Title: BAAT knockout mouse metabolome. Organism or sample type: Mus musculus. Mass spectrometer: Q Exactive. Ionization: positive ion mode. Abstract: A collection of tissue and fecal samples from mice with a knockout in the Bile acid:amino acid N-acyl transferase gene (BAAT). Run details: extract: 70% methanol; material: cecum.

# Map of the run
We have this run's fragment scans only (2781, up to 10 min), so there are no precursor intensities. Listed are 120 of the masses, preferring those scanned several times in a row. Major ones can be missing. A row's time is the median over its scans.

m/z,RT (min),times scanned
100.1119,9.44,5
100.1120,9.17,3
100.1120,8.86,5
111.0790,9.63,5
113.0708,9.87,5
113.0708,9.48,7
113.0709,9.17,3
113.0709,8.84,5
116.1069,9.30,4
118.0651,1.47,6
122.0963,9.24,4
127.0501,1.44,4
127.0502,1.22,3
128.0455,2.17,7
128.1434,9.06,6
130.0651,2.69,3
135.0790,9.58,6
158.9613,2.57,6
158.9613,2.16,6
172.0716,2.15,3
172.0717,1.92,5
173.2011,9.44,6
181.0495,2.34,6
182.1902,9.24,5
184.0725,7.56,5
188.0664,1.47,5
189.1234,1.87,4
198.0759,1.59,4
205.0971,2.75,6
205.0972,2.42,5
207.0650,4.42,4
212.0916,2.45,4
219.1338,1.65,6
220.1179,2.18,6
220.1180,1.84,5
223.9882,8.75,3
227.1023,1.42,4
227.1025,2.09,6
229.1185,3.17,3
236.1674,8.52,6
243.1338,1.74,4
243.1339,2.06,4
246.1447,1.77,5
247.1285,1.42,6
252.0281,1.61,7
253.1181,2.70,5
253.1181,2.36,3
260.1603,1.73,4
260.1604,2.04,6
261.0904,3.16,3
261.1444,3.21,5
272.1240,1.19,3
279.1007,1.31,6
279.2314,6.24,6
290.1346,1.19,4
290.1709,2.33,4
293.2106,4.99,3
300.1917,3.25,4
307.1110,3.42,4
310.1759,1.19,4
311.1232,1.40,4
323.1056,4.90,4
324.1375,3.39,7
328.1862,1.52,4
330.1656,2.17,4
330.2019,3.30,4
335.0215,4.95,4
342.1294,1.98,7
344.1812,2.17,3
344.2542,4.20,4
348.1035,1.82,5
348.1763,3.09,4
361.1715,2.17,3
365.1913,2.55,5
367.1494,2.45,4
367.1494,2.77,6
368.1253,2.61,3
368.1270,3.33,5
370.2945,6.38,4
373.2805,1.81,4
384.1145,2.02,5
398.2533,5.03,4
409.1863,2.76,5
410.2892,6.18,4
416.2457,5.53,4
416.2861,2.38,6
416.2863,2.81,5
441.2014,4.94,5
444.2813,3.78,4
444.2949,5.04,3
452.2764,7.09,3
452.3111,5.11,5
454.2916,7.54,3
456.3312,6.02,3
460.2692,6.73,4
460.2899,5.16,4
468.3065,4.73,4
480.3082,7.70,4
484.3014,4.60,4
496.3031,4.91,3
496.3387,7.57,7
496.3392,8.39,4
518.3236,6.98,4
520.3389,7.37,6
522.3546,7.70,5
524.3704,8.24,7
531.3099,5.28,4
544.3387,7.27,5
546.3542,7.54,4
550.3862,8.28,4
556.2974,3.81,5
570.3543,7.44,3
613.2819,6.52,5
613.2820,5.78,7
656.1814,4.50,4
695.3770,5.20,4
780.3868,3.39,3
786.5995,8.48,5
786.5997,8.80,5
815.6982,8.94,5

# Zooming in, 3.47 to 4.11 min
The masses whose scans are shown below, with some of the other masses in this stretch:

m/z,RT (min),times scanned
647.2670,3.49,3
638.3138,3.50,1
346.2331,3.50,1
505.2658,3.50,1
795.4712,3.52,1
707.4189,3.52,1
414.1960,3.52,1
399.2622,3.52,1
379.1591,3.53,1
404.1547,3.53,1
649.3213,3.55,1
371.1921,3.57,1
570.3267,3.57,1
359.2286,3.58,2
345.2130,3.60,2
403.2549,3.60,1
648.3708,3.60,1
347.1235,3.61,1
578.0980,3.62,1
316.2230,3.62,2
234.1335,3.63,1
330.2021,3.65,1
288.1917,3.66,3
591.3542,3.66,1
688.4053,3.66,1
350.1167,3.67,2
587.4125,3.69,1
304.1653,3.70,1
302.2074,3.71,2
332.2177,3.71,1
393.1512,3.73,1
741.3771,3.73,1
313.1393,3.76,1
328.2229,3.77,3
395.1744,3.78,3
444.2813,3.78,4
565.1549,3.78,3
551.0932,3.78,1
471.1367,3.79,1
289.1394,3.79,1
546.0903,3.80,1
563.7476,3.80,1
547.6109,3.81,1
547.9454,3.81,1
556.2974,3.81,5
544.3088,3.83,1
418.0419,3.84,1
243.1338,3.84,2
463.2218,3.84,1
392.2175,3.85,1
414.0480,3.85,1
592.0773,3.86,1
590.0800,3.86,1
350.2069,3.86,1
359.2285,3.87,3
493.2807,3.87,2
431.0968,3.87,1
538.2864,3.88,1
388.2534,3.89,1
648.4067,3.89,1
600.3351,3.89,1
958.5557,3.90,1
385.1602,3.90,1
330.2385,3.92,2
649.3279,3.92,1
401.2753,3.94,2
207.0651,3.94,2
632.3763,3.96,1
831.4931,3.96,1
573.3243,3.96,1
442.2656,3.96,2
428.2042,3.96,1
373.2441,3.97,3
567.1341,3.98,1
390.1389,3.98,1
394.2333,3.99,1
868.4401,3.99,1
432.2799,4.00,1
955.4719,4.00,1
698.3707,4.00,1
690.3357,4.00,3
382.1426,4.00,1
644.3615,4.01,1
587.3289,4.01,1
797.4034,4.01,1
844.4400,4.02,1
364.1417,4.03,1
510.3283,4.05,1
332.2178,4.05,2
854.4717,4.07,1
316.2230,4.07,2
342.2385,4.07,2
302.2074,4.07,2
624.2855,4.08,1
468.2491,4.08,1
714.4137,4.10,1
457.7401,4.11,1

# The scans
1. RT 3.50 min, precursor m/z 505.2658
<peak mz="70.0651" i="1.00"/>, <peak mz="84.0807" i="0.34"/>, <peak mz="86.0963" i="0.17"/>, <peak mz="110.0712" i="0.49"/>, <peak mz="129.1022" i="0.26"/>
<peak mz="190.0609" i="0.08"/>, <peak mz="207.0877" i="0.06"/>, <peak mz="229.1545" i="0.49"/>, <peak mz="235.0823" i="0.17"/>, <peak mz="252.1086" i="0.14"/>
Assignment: Low-mass fragments fit 129.1022 C6H13N2O+, 110.0712 C5H8N3+, 86.0963 C5H12N+, 84.0807 C5H10N+, 70.0651 C4H8N+. Commonly read as 110.0712 (histidine immonium), 86.0963 (leucine or isoleucine immonium), 84.0807 (lysine or pipecolate immonium), though other structures fit.

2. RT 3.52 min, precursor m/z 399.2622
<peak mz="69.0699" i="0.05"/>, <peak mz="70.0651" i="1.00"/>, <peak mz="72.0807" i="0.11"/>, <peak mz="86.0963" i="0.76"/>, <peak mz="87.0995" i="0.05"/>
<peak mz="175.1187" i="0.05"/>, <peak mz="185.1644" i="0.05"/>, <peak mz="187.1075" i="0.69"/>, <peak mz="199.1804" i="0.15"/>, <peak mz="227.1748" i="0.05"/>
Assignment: Low-mass fragments fit 86.0963 C5H12N+, 72.0807 C4H10N+, 70.0651 C4H8N+. Commonly read as 86.0963 (leucine or isoleucine immonium), 70.0651 (proline immonium), though other structures fit. Formula candidates: C24H35N2O3+, score 0.10.

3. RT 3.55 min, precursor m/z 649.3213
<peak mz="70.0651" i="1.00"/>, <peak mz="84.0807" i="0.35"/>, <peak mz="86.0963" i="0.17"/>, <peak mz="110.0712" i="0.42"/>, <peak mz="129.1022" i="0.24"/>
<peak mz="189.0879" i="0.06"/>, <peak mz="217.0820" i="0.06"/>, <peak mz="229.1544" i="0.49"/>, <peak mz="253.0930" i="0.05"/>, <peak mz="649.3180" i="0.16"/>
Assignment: Low-mass fragments fit 129.1022 C6H13N2O+, 110.0712 C5H8N3+, 86.0963 C5H12N+, 84.0807 C5H10N+, 70.0651 C4H8N+. Commonly read as 110.0712 (histidine immonium), 86.0963 (leucine or isoleucine immonium), 84.0807 (lysine or pipecolate immonium), though other structures fit.

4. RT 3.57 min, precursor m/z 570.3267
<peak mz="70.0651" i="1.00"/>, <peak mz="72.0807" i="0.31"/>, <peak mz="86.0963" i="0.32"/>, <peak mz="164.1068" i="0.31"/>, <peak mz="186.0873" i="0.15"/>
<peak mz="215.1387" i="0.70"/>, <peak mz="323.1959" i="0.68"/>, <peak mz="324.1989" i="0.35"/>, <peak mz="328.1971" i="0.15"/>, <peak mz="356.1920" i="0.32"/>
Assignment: C25H44N7O8+; most likely C25H43N7O8 as [M+H]+. No structure assigned. Likely class: Polypeptides. This scan alone may not settle the call.
Peak assignments:
  356.1920 C15H26N5O5+
  324.1989 C10H26N7O5+
  323.1959 C17H27N2O4+
  215.1387 C10H19N2O3+
  186.0873 C7H12N3O3+
  164.1068 C10H14NO+
  86.0963 C5H12N+
  72.0807 C4H10N+
  70.0651 C4H8N+

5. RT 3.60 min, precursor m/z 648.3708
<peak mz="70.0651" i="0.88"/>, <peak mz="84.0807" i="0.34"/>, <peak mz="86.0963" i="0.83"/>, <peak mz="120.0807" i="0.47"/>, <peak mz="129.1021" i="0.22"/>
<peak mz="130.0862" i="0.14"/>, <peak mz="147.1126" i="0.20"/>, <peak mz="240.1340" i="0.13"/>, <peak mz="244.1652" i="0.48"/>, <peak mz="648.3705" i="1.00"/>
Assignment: Low-mass fragments fit 147.1126 C6H15N2O2+, 130.0862 C6H12NO2+, 129.1021 C6H13N2O+, 120.0807 C8H10N+, 86.0963 C5H12N+, 84.0807 C5H10N+, 70.0651 C4H8N+. Commonly read as 120.0807 (phenylalanine immonium), 86.0963 (leucine or isoleucine immonium), 84.0807 (lysine or pipecolate immonium), though other structures fit. Formula candidates: C30H54N3O12+, score 0.10.

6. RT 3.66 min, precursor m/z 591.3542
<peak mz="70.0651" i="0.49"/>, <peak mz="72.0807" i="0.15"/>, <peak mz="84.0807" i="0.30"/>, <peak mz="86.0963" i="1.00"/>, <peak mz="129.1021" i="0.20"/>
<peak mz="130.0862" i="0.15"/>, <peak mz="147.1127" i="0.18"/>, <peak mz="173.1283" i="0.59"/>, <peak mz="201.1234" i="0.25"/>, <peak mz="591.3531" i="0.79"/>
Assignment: Low-mass fragments fit 173.1283 C8H17N2O2+, 147.1127 C6H15N2O2+, 130.0862 C6H12NO2+, 129.1021 C6H13N2O+, 86.0963 C5H12N+, 84.0807 C5H10N+, 72.0807 C4H10N+, 70.0651 C4H8N+. Commonly read as 86.0963 (leucine or isoleucine immonium), 84.0807 (lysine or pipecolate immonium), 70.0651 (proline immonium), though other structures fit.

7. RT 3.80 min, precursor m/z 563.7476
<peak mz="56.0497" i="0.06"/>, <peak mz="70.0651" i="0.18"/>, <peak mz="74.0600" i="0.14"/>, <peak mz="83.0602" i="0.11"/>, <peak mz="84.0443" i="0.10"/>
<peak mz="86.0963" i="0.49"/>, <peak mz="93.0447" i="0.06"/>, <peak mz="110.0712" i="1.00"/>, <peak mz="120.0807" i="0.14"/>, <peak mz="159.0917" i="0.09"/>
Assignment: Low-mass fragments fit 159.0917 C10H11N2+, 120.0807 C8H10N+, 110.0712 C5H8N3+, 93.0447 C5H5N2+, 86.0963 C5H12N+, 84.0443 C4H6NO+, 83.0602 C4H7N2+, 74.0600 C3H8NO+, 70.0651 C4H8N+, 56.0497 C3H6N+. Commonly read as 110.0712 (histidine immonium), 86.0963 (leucine or isoleucine immonium), 70.0651 (proline immonium), though other structures fit.

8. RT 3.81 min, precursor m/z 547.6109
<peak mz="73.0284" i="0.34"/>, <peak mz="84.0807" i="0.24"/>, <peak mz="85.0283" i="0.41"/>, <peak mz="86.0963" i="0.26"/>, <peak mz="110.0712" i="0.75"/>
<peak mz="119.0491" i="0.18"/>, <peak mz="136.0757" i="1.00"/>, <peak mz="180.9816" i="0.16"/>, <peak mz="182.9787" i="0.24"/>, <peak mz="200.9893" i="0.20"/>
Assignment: Low-mass fragments fit 136.0757 C8H10NO+, 110.0712 C5H8N3+, 86.0963 C5H12N+, 85.0283 C4H5O2+, 84.0807 C5H10N+, 73.0284 C3H5O2+. Commonly read as 136.0757 (tyrosine immonium), 110.0712 (histidine immonium), 86.0963 (leucine or isoleucine immonium), though other structures fit.

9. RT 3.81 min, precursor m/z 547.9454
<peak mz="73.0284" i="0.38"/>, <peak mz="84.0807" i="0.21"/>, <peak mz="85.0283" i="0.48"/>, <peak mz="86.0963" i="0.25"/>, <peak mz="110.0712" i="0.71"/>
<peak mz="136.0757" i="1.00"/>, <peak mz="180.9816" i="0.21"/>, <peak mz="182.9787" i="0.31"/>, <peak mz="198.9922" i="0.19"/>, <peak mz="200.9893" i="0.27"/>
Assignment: Low-mass fragments fit 136.0757 C8H10NO+, 110.0712 C5H8N3+, 86.0963 C5H12N+, 85.0283 C4H5O2+, 84.0807 C5H10N+, 73.0284 C3H5O2+. Commonly read as 136.0757 (tyrosine immonium), 110.0712 (histidine immonium), 86.0963 (leucine or isoleucine immonium), though other structures fit.

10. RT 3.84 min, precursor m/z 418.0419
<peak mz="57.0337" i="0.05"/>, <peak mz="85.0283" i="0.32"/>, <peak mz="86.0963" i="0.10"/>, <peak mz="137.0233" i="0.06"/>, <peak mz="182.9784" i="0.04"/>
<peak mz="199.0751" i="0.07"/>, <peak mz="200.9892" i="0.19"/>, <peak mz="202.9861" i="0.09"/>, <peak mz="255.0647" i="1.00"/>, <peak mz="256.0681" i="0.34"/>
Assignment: Low-mass fragments fit 86.0963 C5H12N+, 85.0283 C4H5O2+, 57.0337 C3H5O+.

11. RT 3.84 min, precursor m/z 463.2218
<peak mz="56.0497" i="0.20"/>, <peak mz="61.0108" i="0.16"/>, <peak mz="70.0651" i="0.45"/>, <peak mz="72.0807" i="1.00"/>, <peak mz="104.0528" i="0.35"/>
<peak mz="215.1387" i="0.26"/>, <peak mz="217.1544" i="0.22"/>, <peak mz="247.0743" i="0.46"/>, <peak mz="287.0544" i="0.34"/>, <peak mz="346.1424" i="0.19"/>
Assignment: Low-mass fragments fit 72.0807 C4H10N+, 70.0651 C4H8N+, 56.0497 C3H6N+. Commonly read as 70.0651 (proline immonium), though other structures fit. Formula candidates: C19H35N4O7S+, score 0.42.

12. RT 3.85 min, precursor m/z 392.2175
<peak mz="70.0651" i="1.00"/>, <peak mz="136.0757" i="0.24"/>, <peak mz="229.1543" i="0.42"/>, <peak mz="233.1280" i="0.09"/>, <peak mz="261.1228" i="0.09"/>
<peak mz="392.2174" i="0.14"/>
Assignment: [M+H]+ of C20H29N3O5; a weak lead is Tyr-Pro-Ile, CCC(C)C(NC(=O)C1CCCN1C(=O)C(N)Cc1ccc(O)cc1)C(=O)O or something close to it.
Peak assignments:
  392.2174 C20H30N3O5+ precursor
  261.1228 C14H17N2O3+
  233.1280 C13H17N2O2+
  229.1543 C11H21N2O3+
  136.0757 C8H10NO+
  70.0651 C4H8N+
Structure candidates for C20H29N3O5 [M+H]+, most likely first:
  Tyr-Pro-Ile, CCC(C)C(NC(=O)C1CCCN1C(=O)C(N)Cc1ccc(O)cc1)C(=O)O, p=0.19
  Tyr-Pro-Leu, CC(C)CC(NC(=O)C1CCCN1C(=O)C(N)Cc1ccc(O)cc1)C(=O)O, p=0.18
  none of these, p=0.63

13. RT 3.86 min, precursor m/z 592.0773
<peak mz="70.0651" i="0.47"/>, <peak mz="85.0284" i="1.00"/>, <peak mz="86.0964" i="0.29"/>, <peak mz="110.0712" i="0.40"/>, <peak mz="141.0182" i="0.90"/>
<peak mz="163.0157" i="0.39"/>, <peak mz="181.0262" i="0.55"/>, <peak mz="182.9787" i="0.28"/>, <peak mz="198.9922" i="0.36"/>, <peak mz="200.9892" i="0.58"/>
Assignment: Best ion formula, uncertain: C18H31Cl3NO14+. What was isolated is the M+2 isotope of that ion.

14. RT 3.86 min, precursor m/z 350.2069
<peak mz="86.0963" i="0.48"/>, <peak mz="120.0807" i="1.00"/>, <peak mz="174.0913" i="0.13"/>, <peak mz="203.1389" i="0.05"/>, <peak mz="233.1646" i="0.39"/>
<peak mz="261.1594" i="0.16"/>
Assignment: [M+H]+ of C18H27N3O4; a weak lead is Phe-Ile-Ala, CCC(C)C(NC(=O)C(N)Cc1ccccc1)C(=O)NC(C)C(=O)O or something close to it.
Peak assignments:
  261.1594 C15H21N2O2+ loss of C3H7NO2
  233.1646 C14H21N2O+
  203.1389 C9H19N2O3+
  174.0913 C11H12NO+
  120.0807 C8H10N+
  86.0963 C5H12N+
Structure candidates for C18H27N3O4 [M+H]+, most likely first:
  Phe-Ile-Ala, CCC(C)C(NC(=O)C(N)Cc1ccccc1)C(=O)NC(C)C(=O)O, p=0.06
  Leu-Phe-Ala, CC(C)CC(N)C(=O)NC(Cc1ccccc1)C(=O)NC(C)C(=O)O, p=0.06
  Ile-Phe-Ala, CCC(C)C(N)C(=O)NC(Cc1ccccc1)C(=O)NC(C)C(=O)O, p=0.04
  Phe-Ala-Ile, CCC(C)C(NC(=O)C(C)NC(=O)C(N)Cc1ccccc1)C(=O)O, p=0.03
  none of these, p=0.81

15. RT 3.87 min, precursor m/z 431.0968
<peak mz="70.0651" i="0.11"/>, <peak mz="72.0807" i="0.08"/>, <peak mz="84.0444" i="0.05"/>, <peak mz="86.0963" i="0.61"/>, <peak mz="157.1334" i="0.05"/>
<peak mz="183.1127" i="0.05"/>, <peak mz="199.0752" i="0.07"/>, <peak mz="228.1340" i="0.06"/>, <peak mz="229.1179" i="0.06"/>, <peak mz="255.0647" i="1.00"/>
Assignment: Losses from the precursor: C6H8O6 to 255.0647. Low-mass fragments fit 157.1334 C8H17N2O+, 86.0963 C5H12N+, 84.0444 C4H6NO+, 72.0807 C4H10N+, 70.0651 C4H8N+. Commonly read as 86.0963 (leucine or isoleucine immonium), though other structures fit.

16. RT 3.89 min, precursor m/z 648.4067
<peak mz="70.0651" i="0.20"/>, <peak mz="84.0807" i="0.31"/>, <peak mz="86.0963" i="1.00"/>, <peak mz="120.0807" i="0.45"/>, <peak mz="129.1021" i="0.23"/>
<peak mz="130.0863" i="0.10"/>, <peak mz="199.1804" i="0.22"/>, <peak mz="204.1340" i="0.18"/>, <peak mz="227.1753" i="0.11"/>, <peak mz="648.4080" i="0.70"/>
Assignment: [M+H]+ of C32H53N7O7; a weak lead is CCC(C)C(NC(=O)C(N)CC(C)C)C(=O)NC(Cc1ccccc1)C(=O)NC(C)C(=O)NCC(=O)NC(CCCCN)C(=O)O or something close to it.
Peak assignments:
  648.4080 C32H54N7O7+ precursor
  227.1753 C12H23N2O2+
  204.1340 C8H18N3O3+
  199.1804 C11H23N2O+
  130.0863 C6H12NO2+
  129.1021 C6H13N2O+
  120.0807 C8H10N+
  86.0963 C5H12N+
  84.0807 C5H10N+
  70.0651 C4H8N+

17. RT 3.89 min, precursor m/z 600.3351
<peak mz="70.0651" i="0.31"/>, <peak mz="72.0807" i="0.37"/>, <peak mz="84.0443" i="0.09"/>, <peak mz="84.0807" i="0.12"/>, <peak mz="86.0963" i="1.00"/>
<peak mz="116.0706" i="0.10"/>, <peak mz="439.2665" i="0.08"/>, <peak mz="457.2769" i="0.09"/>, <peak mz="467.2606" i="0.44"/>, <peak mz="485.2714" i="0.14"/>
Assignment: Best ion formula, uncertain: C26H46N7O9+. This ion alone may not settle the call.
Peak assignments:
  485.2714 C21H37N6O7+
  467.2606 C21H35N6O6+
  457.2769 C20H37N6O6+
  439.2665 C20H35N6O5+
  116.0706 C5H10NO2+
  86.0963 C5H12N+
  84.0807 C5H10N+
  84.0443 C4H6NO+
  72.0807 C4H10N+
  70.0651 C4H8N+

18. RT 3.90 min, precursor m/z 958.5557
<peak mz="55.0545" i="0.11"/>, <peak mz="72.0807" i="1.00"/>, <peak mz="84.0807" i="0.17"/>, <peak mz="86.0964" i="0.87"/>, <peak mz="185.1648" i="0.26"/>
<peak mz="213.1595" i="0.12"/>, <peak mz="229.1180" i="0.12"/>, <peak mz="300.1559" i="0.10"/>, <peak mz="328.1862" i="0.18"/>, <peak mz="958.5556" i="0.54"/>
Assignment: Best ion formula, uncertain: C42H76N11O14+.
Peak assignments:
  958.5556 C42H76N11O14+ precursor
  328.1862 C15H26N3O5+
  229.1180 C10H17N2O4+
  213.1595 C11H21N2O2+
  185.1648 C10H21N2O+
  86.0964 C5H12N+
  84.0807 C5H10N+
  72.0807 C4H10N+
  55.0545 C4H7+

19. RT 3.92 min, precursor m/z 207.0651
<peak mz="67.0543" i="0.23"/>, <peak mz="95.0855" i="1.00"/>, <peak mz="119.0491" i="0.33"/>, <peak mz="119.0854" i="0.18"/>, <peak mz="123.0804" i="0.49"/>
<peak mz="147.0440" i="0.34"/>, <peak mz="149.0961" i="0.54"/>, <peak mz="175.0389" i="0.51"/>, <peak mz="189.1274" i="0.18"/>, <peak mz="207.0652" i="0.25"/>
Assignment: Composition C11H11O4+; not identified further.
Peak assignments:
  207.0652 C11H11O4+ precursor
  175.0389 C10H7O3+ loss of CH4O
  147.0440 C9H7O2+ loss of C2H4O2
  123.0804 C8H11O+ loss of C3O3
  119.0854 C9H11+ loss of C2O4
  119.0491 C8H7O+ loss of C3H4O3
  67.0543 C5H7+

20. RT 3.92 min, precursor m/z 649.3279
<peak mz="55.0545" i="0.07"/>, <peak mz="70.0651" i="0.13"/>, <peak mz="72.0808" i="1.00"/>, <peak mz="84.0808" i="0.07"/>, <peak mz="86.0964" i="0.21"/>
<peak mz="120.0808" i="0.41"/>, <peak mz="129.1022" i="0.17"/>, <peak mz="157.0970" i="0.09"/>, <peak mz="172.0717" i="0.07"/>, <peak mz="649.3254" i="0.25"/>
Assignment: C29H45N8O9+; most likely C29H44N8O9 as [M+H]+. No structure assigned.
Peak assignments:
  649.3254 C29H45N8O9+ precursor
  172.0717 C6H10N3O3+
  157.0970 C7H13N2O2+
  129.1022 C6H13N2O+
  120.0808 C8H10N+
  86.0964 C5H12N+
  84.0808 C5H10N+
  72.0808 C4H10N+
  70.0651 C4H8N+
  55.0545 C4H7+

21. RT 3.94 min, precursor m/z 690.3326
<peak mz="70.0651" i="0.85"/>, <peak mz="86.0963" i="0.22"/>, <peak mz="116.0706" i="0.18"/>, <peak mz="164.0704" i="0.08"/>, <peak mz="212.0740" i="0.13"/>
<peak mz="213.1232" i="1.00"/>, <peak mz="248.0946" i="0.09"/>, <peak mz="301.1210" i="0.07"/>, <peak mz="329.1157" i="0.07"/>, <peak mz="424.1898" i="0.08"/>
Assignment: Low-mass fragments fit 116.0706 C5H10NO2+, 86.0963 C5H12N+, 70.0651 C4H8N+. Commonly read as 86.0963 (leucine or isoleucine immonium), 70.0651 (proline immonium), though other structures fit.

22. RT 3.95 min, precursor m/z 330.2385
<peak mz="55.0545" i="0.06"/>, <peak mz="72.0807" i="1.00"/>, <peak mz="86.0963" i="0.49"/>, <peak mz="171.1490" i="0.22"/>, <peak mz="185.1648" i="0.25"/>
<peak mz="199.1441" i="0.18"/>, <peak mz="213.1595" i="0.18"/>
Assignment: [M+H]+ of C16H31N3O4; a weak lead is Val-Val-Ile, CCC(C)C(NC(=O)C(NC(=O)C(N)C(C)C)C(C)C)C(=O)O or something close to it. Likely class: Polypeptides.
Peak assignments:
  213.1595 C11H21N2O2+
  199.1441 C10H19N2O2+
  185.1648 C10H21N2O+
  171.1490 C9H19N2O+
  86.0963 C5H12N+
  72.0807 C4H10N+
  55.0545 C4H7+
Structure candidates for C16H31N3O4 [M+H]+, most likely first:
  Val-Val-Ile, CCC(C)C(NC(=O)C(NC(=O)C(N)C(C)C)C(C)C)C(=O)O, p=0.21
  Val-Ile-Val, CCC(C)C(NC(=O)C(N)C(C)C)C(=O)NC(C(=O)O)C(C)C, p=0.13
  none of these, p=0.66

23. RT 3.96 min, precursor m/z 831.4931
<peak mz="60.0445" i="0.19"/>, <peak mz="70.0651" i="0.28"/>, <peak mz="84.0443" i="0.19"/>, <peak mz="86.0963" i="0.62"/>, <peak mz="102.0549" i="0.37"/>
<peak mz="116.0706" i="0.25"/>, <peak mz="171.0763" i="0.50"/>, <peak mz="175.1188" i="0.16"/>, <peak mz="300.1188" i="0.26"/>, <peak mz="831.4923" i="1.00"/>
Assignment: Best ion formula, uncertain: C36H67N10O12+.
Peak assignments:
  831.4923 C36H67N10O12+ precursor
  300.1188 C12H18N3O6+
  175.1188 C6H15N4O2+
  171.0763 C7H11N2O3+
  116.0706 C5H10NO2+
  102.0549 C4H8NO2+
  86.0963 C5H12N+
  84.0443 C4H6NO+
  70.0651 C4H8N+
  60.0445 C2H6NO+

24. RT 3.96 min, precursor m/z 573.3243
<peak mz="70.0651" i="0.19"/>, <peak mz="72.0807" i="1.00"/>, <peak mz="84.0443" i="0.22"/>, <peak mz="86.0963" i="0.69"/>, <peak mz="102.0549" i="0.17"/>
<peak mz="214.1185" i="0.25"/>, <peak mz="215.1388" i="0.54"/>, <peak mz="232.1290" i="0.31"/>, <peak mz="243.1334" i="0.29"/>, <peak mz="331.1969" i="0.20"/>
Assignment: Best ion formula, uncertain: C25H45N6O9+. This ion alone may not settle the call.
Peak assignments:
  331.1969 C14H27N4O5+
  243.1334 C11H19N2O4+
  232.1290 C9H18N3O4+
  215.1388 C10H19N2O3+
  214.1185 C9H16N3O3+
  102.0549 C4H8NO2+
  86.0963 C5H12N+
  84.0443 C4H6NO+
  72.0807 C4H10N+
  70.0651 C4H8N+

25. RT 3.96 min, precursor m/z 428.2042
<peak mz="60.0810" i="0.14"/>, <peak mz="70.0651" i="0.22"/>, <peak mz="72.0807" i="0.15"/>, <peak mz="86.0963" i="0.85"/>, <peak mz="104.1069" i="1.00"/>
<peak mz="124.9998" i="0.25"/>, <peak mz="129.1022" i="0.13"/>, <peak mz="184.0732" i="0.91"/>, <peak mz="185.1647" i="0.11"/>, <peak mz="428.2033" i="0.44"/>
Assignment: Likely the lipid LPC 9:1;O2 (C17H34NO9P, [M+H]+).
Peak assignments:
  428.2033 C17H35NO9P+ precursor
  184.0732 C5H15NO4P+
  124.9998 C2H6O4P+
  104.1069 C5H14NO+
  86.0963 C5H12N+
  72.0807 C4H10N+
  70.0651 C4H8N+
  60.0810 C3H10N+

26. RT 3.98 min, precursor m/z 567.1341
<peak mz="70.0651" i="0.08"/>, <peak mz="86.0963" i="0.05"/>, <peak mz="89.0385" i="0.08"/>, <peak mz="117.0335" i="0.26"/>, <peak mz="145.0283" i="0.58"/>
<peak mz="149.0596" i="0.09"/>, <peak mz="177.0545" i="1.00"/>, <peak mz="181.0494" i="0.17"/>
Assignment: Best ion formula, uncertain: C25H27O15+.
Peak assignments:
  181.0494 C9H9O4+
  177.0545 C10H9O3+
  149.0596 C9H9O2+
  145.0283 C9H5O2+
  117.0335 C8H5O+
  89.0385 C7H5+
Structure candidates for C25H26O15 [M+H]+, most likely first:
  COc1cc(C=CC(=O)OC(C(=O)O)C(O)C(O)C(OC(=O)c2cc(OC)c(O)c(OC)c2)C(=O)O)ccc1O (in silico), p=0.13
  none of these, p=0.87

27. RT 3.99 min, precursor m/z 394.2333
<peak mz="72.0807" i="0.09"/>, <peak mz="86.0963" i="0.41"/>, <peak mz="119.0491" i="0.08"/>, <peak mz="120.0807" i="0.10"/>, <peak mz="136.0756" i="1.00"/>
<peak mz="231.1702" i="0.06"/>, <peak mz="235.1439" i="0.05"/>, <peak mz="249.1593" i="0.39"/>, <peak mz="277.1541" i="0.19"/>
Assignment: [M+H]+ of C20H31N3O5; a weak lead is Tyr-Leu-Val, CC(C)CC(NC(=O)C(N)Cc1ccc(O)cc1)C(=O)NC(C(=O)O)C(C)C or something close to it. Likely class: Carboxylic acids and derivatives.
Peak assignments:
  277.1541 C15H21N2O3+
  249.1593 C14H21N2O2+
  235.1439 C13H19N2O2+
  231.1702 C11H23N2O3+
  136.0756 C8H10NO+
  120.0807 C8H10N+
  119.0491 C8H7O+
  86.0963 C5H12N+
  72.0807 C4H10N+
Structure candidates for C20H31N3O5 [M+H]+, most likely first:
  Tyr-Leu-Val, CC(C)CC(NC(=O)C(N)Cc1ccc(O)cc1)C(=O)NC(C(=O)O)C(C)C, p=0.35
  Tyr-Ile-Val, CCC(C)C(NC(=O)C(N)Cc1ccc(O)cc1)C(=O)NC(C(=O)O)C(C)C, p=0.05
  Tyr-Val-Leu, CC(C)CC(NC(=O)C(NC(=O)C(N)Cc1ccc(O)cc1)C(C)C)C(=O)O, p=0.04
  none of these, p=0.56

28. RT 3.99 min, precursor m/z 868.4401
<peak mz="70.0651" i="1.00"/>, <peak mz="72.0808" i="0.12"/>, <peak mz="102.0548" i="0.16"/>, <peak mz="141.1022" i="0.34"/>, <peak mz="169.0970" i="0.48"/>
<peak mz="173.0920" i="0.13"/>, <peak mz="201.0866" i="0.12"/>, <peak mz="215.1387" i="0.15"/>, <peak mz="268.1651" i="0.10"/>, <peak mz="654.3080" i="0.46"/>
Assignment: C38H62N9O14+; most likely C38H61N9O14 as [M+H]+. No structure assigned. Likely class: Polypeptides.
Peak assignments:
  654.3080 C28H44N7O11+
  268.1651 C13H22N3O3+
  215.1387 C10H19N2O3+
  201.0866 C8H13N2O4+
  173.0920 C7H13N2O3+
  169.0970 C8H13N2O2+
  141.1022 C7H13N2O+
  102.0548 C4H8NO2+
  72.0808 C4H10N+
  70.0651 C4H8N+

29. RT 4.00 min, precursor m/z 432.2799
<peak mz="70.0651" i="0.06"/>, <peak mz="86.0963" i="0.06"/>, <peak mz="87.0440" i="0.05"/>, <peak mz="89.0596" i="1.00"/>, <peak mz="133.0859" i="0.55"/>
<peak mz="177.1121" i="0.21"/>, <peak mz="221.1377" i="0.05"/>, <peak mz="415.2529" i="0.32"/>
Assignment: [M+NH4]+ of C18H38O10, probably Nonaethylene glycol, OCCOCCOCCOCCOCCOCCOCCOCCOCCO. Likely class: Organooxygen compounds.
Peak assignments:
  415.2529 C18H39O10+ loss of NH3
  221.1377 C10H21O5+ (*CCOCCOCCOCCOCCO)
  177.1121 C8H17O4+ (*CCOCCOCCOCCO)
  133.0859 C6H13O3+ (*CCOCCOCCO)
  89.0596 C4H9O2+ (*CCOCCO)
  87.0440 C4H7O2+
Structure candidates for C18H38O10 [M+NH4]+, most likely first:
  Nonaethylene glycol, OCCOCCOCCOCCOCCOCCOCCOCCOCCO, p=0.87
  none of these, p=0.13

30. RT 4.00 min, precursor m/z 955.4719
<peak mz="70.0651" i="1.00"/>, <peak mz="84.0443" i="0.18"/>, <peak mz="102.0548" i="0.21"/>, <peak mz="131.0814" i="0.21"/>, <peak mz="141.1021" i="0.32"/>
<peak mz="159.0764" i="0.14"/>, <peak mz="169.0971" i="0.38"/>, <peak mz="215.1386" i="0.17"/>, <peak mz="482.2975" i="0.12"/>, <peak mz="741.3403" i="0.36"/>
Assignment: Best ion formula, uncertain: C44H68N8NaO14+. This ion alone may not settle the call.
Peak assignments:
  215.1386 C10H19N2O3+
  169.0971 C8H13N2O2+
  159.0764 C6H11N2O3+
  141.1021 C7H13N2O+
  131.0814 C5H11N2O2+
  102.0548 C4H8NO2+
  84.0443 C4H6NO+
  70.0651 C4H8N+

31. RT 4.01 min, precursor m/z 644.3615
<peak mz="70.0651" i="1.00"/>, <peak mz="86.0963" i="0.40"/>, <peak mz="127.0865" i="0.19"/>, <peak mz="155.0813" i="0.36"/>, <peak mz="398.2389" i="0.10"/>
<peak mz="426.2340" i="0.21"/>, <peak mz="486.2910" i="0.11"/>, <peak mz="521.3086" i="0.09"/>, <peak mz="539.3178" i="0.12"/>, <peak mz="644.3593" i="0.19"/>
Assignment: C28H50N7O10+; most likely C28H49N7O10 as [M+H]+. No structure assigned. This scan alone may not settle the call.
Peak assignments:
  644.3593 C28H50N7O10+ precursor
  539.3178 C25H43N6O7+
  486.2910 C22H40N5O7+
  155.0813 C7H11N2O2+
  127.0865 C6H11N2O+
  86.0963 C5H12N+
  70.0651 C4H8N+

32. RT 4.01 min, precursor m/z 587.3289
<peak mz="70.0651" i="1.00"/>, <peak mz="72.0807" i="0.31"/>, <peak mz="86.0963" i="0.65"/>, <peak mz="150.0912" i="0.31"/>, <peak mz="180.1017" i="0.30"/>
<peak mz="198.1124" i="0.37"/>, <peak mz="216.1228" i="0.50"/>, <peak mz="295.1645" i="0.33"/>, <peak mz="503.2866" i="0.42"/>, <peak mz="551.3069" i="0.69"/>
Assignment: Losses from the precursor: 2 H2O to 551.3069. Low-mass fragments fit 150.0912 C9H12NO+, 86.0963 C5H12N+, 72.0807 C4H10N+, 70.0651 C4H8N+. Commonly read as 86.0963 (leucine or isoleucine immonium), 70.0651 (proline immonium), though other structures fit. Formula candidates: C27H47N4O10+, score 0.09.

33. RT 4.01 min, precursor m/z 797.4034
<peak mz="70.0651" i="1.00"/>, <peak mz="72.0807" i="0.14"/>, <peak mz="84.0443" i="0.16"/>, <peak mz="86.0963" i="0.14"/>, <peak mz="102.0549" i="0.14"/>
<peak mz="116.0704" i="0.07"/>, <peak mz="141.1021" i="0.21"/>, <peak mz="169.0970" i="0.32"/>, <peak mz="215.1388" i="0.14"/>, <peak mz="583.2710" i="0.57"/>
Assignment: C35H57N8O13+; most likely C35H56N8O13 as [M+H]+. No structure assigned. Likely class: Polypeptides.
Peak assignments:
  583.2710 C25H39N6O10+
  215.1388 C10H19N2O3+
  169.0970 C8H13N2O2+
  141.1021 C7H13N2O+
  116.0704 C5H10NO2+
  102.0549 C4H8NO2+
  86.0963 C5H12N+
  84.0443 C4H6NO+
  72.0807 C4H10N+
  70.0651 C4H8N+

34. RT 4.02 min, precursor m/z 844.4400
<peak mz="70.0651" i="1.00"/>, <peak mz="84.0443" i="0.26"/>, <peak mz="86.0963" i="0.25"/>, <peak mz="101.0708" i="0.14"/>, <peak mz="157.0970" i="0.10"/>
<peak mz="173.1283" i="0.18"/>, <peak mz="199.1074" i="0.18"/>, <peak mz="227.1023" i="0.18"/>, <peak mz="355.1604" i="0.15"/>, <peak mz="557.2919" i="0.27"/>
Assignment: C36H62N9O14+; most likely C36H61N9O14 as [M+H]+. No structure assigned. Likely class: Polypeptides.
Peak assignments:
  227.1023 C10H15N2O4+
  199.1074 C9H15N2O3+
  173.1283 C8H17N2O2+
  157.0970 C7H13N2O2+
  101.0708 C4H9N2O+
  86.0963 C5H12N+
  84.0443 C4H6NO+
  70.0651 C4H8N+

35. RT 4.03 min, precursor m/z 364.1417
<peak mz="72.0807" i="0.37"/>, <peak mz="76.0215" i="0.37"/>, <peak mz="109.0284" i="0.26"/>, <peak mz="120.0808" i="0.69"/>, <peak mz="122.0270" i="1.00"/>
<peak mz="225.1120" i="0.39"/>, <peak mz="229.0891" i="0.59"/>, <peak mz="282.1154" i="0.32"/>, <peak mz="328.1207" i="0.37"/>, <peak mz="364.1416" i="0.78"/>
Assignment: C15H26NO7S+; most likely C15H25NO7S as [M+H]+. No structure assigned. Likely class: Carboxylic acids and derivatives.
Peak assignments:
  364.1416 C15H26NO7S+ precursor
  328.1207 C15H22NO5S+ loss of 2 H2O
  282.1154 C14H20NO3S+
  229.0891 C11H17O3S+
  225.1120 C12H17O4+
  122.0270 C3H8NO2S+
  120.0808 C8H10N+
  109.0284 C6H5O2+
  76.0215 C2H6NS+
  72.0807 C4H10N+

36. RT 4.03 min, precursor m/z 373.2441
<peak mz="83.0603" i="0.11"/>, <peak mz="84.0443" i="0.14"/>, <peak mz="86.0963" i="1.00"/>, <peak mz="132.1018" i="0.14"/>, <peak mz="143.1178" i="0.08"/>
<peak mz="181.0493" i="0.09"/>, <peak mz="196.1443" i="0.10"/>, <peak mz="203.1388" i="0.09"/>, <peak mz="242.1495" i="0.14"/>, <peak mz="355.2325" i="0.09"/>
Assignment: [M+H]+ of C17H32N4O5; a weak lead is Gln-Leu-Ile, CCC(C)C(NC(=O)C(CC(C)C)NC(=O)C(N)CCC(N)=O)C(=O)O or something close to it. Likely class: Carboxylic acids and derivatives.
Peak assignments:
  355.2325 C17H31N4O4+ loss of H2O
  242.1495 C11H20N3O3+
  203.1388 C9H19N2O3+
  196.1443 C10H18N3O+
  181.0493 C9H9O4+
  143.1178 C7H15N2O+
  132.1018 C6H14NO2+
  86.0963 C5H12N+
  84.0443 C4H6NO+
  83.0603 C4H7N2+

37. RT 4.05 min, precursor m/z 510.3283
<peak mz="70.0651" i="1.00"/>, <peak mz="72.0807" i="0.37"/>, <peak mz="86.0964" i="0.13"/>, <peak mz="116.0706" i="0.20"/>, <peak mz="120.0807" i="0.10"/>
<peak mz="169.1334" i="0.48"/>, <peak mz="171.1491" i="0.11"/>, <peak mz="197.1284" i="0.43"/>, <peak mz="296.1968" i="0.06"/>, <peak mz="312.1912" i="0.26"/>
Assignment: Likely CC(C)C(N)C(=O)NC(C(=O)N1CCCC1C(=O)NC(C(=O)N1CCCC1C(=O)O)C(C)C)C(C)C or a close isomer (C25H43N5O6, [M+H]+). Likely class: Polypeptides.
Peak assignments:
  312.1912 C15H26N3O4+
  296.1968 C15H26N3O3+
  197.1284 C10H17N2O2+
  171.1491 C9H19N2O+
  169.1334 C9H17N2O+
  120.0807 C8H10N+
  116.0706 C5H10NO2+
  86.0964 C5H12N+
  72.0807 C4H10N+
  70.0651 C4H8N+

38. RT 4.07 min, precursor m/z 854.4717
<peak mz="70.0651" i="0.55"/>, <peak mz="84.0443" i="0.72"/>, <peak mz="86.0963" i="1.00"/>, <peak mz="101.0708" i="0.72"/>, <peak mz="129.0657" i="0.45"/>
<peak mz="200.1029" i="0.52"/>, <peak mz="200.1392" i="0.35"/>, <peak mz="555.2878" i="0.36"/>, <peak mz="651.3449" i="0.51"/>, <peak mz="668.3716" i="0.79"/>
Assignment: C37H64N11O12+; most likely C37H63N11O12 as [M+H]+. No structure assigned.
Peak assignments:
  668.3716 C29H50N9O9+
  651.3449 C29H47N8O9+
  200.1392 C9H18N3O2+
  200.1029 C8H14N3O3+
  129.0657 C5H9N2O2+
  101.0708 C4H9N2O+
  86.0963 C5H12N+
  84.0443 C4H6NO+
  70.0651 C4H8N+

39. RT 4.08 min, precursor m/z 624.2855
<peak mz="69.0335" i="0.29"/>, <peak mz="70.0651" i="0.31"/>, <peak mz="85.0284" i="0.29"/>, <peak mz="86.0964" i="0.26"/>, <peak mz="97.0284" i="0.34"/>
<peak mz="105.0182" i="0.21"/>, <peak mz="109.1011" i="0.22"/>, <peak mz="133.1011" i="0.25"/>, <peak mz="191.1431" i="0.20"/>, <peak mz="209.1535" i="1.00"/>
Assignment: Composition C27H46NO15+; not identified further.
Peak assignments:
  209.1535 C13H21O2+
  191.1431 C13H19O+
  133.1011 C10H13+
  109.1011 C8H13+
  105.0182 C3H5O4+
  97.0284 C5H5O2+
  85.0284 C4H5O2+
  69.0335 C4H5O+

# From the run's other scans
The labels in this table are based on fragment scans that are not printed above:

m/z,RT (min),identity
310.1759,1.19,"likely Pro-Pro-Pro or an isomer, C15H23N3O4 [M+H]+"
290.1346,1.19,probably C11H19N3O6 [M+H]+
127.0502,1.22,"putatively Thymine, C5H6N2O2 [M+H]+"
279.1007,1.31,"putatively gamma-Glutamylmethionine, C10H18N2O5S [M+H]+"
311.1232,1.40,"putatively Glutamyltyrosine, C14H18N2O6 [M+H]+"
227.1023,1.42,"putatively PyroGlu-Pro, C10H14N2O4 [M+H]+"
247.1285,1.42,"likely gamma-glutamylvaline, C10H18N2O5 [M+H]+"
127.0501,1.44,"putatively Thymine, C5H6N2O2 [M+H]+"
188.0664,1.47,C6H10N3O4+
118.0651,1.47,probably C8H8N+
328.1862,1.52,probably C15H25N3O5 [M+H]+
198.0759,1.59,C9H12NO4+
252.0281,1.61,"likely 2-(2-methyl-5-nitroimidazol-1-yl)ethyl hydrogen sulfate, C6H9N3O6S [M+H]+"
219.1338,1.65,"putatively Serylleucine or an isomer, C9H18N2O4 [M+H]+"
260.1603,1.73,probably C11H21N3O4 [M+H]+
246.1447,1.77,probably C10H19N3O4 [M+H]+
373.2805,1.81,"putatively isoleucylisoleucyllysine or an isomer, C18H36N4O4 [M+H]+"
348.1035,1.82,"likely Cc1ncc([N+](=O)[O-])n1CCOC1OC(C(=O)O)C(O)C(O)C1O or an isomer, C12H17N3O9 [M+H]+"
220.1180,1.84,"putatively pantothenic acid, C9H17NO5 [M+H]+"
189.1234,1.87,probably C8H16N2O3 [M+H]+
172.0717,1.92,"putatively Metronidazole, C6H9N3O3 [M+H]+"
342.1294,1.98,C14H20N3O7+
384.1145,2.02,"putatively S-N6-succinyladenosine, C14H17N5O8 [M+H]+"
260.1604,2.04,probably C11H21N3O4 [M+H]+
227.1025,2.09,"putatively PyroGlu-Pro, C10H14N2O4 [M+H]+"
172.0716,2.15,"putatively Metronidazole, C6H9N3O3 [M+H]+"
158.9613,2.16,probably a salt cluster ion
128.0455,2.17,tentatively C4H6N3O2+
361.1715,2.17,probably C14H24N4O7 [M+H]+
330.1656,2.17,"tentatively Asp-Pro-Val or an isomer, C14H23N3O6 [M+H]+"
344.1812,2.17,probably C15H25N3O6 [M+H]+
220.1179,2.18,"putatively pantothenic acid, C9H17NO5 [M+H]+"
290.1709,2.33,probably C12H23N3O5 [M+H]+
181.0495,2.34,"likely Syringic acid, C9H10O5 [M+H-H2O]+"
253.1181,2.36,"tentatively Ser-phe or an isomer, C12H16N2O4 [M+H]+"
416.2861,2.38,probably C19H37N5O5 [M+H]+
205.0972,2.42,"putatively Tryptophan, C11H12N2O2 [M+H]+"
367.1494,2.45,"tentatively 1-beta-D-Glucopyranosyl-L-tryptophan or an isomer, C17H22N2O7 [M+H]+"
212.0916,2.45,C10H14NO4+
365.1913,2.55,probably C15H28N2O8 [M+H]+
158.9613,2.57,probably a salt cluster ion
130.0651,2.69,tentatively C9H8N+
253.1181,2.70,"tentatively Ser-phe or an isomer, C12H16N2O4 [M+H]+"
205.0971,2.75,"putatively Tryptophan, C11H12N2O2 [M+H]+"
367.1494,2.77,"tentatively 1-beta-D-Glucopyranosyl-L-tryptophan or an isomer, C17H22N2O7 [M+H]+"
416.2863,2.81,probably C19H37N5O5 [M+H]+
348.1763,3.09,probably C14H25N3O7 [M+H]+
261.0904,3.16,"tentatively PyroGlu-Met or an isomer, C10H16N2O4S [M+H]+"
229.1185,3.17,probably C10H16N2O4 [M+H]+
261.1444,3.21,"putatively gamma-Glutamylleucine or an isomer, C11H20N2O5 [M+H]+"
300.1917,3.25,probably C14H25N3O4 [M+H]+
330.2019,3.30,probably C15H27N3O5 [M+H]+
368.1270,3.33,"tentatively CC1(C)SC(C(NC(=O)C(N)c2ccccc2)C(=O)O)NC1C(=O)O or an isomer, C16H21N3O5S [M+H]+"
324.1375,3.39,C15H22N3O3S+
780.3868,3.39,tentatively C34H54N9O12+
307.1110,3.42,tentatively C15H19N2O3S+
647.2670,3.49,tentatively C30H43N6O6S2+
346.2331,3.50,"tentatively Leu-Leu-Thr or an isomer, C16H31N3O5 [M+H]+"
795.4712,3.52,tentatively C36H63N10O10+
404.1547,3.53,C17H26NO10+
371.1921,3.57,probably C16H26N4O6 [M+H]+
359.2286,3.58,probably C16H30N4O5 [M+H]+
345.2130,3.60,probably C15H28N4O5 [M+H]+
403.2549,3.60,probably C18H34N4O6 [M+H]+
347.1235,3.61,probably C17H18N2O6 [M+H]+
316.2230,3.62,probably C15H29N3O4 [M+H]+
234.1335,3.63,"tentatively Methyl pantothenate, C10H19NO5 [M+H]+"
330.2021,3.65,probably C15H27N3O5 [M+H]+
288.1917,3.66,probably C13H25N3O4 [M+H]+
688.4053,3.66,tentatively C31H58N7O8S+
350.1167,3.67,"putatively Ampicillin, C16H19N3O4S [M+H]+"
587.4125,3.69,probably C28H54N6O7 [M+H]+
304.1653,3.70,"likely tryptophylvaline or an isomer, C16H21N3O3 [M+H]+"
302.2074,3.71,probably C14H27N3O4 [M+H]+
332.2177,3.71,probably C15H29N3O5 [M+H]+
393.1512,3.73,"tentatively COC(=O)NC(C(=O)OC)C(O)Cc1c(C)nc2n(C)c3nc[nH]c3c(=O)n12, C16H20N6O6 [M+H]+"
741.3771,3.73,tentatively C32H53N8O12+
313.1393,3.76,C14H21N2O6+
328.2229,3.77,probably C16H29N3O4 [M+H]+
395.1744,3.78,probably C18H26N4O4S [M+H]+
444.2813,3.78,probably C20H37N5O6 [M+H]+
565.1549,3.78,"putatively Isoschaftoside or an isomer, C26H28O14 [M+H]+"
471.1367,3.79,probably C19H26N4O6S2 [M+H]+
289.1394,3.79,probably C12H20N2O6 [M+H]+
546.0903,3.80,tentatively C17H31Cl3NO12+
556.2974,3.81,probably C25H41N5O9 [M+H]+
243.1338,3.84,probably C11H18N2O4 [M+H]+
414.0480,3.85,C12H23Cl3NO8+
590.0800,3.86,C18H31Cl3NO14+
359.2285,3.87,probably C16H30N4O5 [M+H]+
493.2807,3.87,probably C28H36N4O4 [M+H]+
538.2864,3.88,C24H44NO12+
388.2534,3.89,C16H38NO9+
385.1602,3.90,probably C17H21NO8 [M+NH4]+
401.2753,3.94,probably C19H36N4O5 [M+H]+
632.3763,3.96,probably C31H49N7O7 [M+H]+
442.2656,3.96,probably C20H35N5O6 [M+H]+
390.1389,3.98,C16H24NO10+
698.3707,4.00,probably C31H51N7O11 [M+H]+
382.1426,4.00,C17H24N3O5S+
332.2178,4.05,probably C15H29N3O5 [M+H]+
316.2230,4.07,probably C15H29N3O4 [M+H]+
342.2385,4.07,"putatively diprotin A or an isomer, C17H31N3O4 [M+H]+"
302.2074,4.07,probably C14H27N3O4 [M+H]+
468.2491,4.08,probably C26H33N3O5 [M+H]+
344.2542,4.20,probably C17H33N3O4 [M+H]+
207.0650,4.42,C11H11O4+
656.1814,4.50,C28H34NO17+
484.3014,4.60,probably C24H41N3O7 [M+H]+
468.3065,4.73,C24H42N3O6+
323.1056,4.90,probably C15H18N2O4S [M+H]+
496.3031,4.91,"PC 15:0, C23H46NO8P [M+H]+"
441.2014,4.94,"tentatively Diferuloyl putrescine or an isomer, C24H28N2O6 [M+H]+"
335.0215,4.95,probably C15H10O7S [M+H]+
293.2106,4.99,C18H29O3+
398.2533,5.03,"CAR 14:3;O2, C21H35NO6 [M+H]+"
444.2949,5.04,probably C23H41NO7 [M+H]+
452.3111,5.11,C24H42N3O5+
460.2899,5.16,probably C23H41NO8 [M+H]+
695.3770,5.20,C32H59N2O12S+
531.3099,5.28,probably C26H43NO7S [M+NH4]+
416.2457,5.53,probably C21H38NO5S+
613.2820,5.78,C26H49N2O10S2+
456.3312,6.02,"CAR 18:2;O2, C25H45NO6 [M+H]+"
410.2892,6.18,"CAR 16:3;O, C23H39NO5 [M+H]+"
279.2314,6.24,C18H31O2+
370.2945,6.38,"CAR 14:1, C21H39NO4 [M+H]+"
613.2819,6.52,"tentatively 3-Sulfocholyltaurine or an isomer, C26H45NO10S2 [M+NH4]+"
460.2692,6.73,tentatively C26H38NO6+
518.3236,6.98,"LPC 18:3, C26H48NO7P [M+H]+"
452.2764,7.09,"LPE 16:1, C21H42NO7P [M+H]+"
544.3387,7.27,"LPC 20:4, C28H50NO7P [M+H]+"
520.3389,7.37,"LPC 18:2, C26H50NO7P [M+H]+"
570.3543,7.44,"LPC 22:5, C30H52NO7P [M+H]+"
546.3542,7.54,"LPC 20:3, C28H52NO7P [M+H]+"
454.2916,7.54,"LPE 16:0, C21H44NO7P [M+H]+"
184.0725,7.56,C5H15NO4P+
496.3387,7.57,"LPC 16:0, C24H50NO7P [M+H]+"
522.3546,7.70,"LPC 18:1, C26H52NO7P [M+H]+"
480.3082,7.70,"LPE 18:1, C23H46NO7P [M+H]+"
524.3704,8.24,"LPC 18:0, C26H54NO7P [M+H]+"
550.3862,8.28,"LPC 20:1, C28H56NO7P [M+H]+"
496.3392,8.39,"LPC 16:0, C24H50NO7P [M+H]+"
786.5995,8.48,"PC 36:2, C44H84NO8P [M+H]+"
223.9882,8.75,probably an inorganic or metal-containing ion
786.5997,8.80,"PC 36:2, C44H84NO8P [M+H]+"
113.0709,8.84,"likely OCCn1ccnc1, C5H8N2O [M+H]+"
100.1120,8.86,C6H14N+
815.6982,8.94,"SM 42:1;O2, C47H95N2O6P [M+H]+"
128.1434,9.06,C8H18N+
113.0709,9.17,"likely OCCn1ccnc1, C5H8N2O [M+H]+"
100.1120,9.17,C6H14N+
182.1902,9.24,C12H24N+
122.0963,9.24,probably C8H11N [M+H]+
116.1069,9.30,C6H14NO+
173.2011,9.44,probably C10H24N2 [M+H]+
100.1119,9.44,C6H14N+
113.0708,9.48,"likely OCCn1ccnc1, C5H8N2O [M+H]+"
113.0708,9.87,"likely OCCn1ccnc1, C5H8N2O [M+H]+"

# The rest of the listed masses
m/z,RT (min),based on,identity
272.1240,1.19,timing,probably [M+H-H2O]+ of the molecule that gives 290.1346 (C11H19N3O6)
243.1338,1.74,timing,probably [M+H-NH3]+ of the molecule that gives 260.1603 (C11H21N3O4)
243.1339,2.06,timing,probably [M+H-NH3]+ of the molecule that gives 260.1604 (C11H21N3O4)
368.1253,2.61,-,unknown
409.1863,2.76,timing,probably [2M+H]+ of the molecule that gives 205.0971 (putatively Tryptophan)
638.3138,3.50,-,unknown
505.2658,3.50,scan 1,unknown
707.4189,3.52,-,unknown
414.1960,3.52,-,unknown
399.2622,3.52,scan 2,unknown
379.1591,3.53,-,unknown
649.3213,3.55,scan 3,unknown
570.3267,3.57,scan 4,probably C25H43N7O8 [M+H]+
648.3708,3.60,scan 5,unknown
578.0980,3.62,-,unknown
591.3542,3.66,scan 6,unknown
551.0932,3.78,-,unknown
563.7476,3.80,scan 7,unknown
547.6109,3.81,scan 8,unknown
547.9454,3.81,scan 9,unknown
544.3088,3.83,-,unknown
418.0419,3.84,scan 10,unknown
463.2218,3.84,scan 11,unknown
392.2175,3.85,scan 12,"tentatively Tyr-Pro-Ile or an isomer, C20H29N3O5 [M+H]+"
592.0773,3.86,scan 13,perhaps an isotope peak of C18H31Cl3NO14+
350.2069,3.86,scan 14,"tentatively Phe-Ile-Ala or an isomer, C18H27N3O4 [M+H]+"
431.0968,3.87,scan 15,unknown
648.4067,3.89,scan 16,"tentatively CCC(C)C(NC(=O)C(N)CC(C)C)C(=O)NC(Cc1ccccc1)C(=O)NC(C)C(=O)NCC(=O)NC(CCCCN)C(=O)O or an isomer, C32H53N7O7 [M+H]+"
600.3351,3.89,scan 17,tentatively C26H46N7O9+
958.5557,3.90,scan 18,tentatively C42H76N11O14+
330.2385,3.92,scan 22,"tentatively Val-Val-Ile or an isomer, C16H31N3O4 [M+H]+"
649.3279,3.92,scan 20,probably C29H44N8O9 [M+H]+
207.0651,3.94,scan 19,C11H11O4+
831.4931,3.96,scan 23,tentatively C36H67N10O12+
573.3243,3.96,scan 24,tentatively C25H45N6O9+
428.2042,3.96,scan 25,"likely LPC 9:1;O2, C17H34NO9P [M+H]+"
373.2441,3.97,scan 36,"tentatively Gln-Leu-Ile or an isomer, C17H32N4O5 [M+H]+"
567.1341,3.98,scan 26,tentatively C25H27O15+
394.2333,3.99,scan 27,"tentatively Tyr-Leu-Val or an isomer, C20H31N3O5 [M+H]+"
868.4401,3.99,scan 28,probably C38H61N9O14 [M+H]+
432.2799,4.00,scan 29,"likely Nonaethylene glycol, C18H38O10 [M+NH4]+, usually a lab contaminant"
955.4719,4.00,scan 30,tentatively C44H68N8NaO14+
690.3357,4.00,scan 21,unknown
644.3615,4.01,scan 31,probably C28H49N7O10 [M+H]+
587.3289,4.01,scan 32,unknown
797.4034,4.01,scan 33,probably C35H56N8O13 [M+H]+
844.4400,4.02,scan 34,probably C36H61N9O14 [M+H]+
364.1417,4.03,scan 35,probably C15H25NO7S [M+H]+
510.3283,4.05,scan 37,"likely CC(C)C(N)C(=O)NC(C(=O)N1CCCC1C(=O)NC(C(=O)N1CCCC1C(=O)O)C(C)C)C(C)C or an isomer, C25H43N5O6 [M+H]+"
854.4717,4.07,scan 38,probably C37H63N11O12 [M+H]+
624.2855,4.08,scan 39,C27H46NO15+
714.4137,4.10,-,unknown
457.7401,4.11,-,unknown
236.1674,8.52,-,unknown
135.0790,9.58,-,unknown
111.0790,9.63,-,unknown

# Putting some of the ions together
- At 1.19 min, 2 masses probably come from one molecule, C11H19N3O6: 290.1346 [M+H]+ and 272.1240 [M+H-H2O]+.
- At 1.73 min, 2 masses probably come from one molecule, C11H21N3O4: 260.1603 [M+H]+ and 243.1338 [M+H-NH3]+.
- At 2.04 min, 2 masses probably come from one molecule, C11H21N3O4: 260.1604 [M+H]+ and 243.1339 [M+H-NH3]+.
- At 2.75 min, 2 masses probably come from one molecule, putatively Tryptophan (C11H12N2O2): 205.0971 [M+H]+ and 409.1863 [2M+H]+.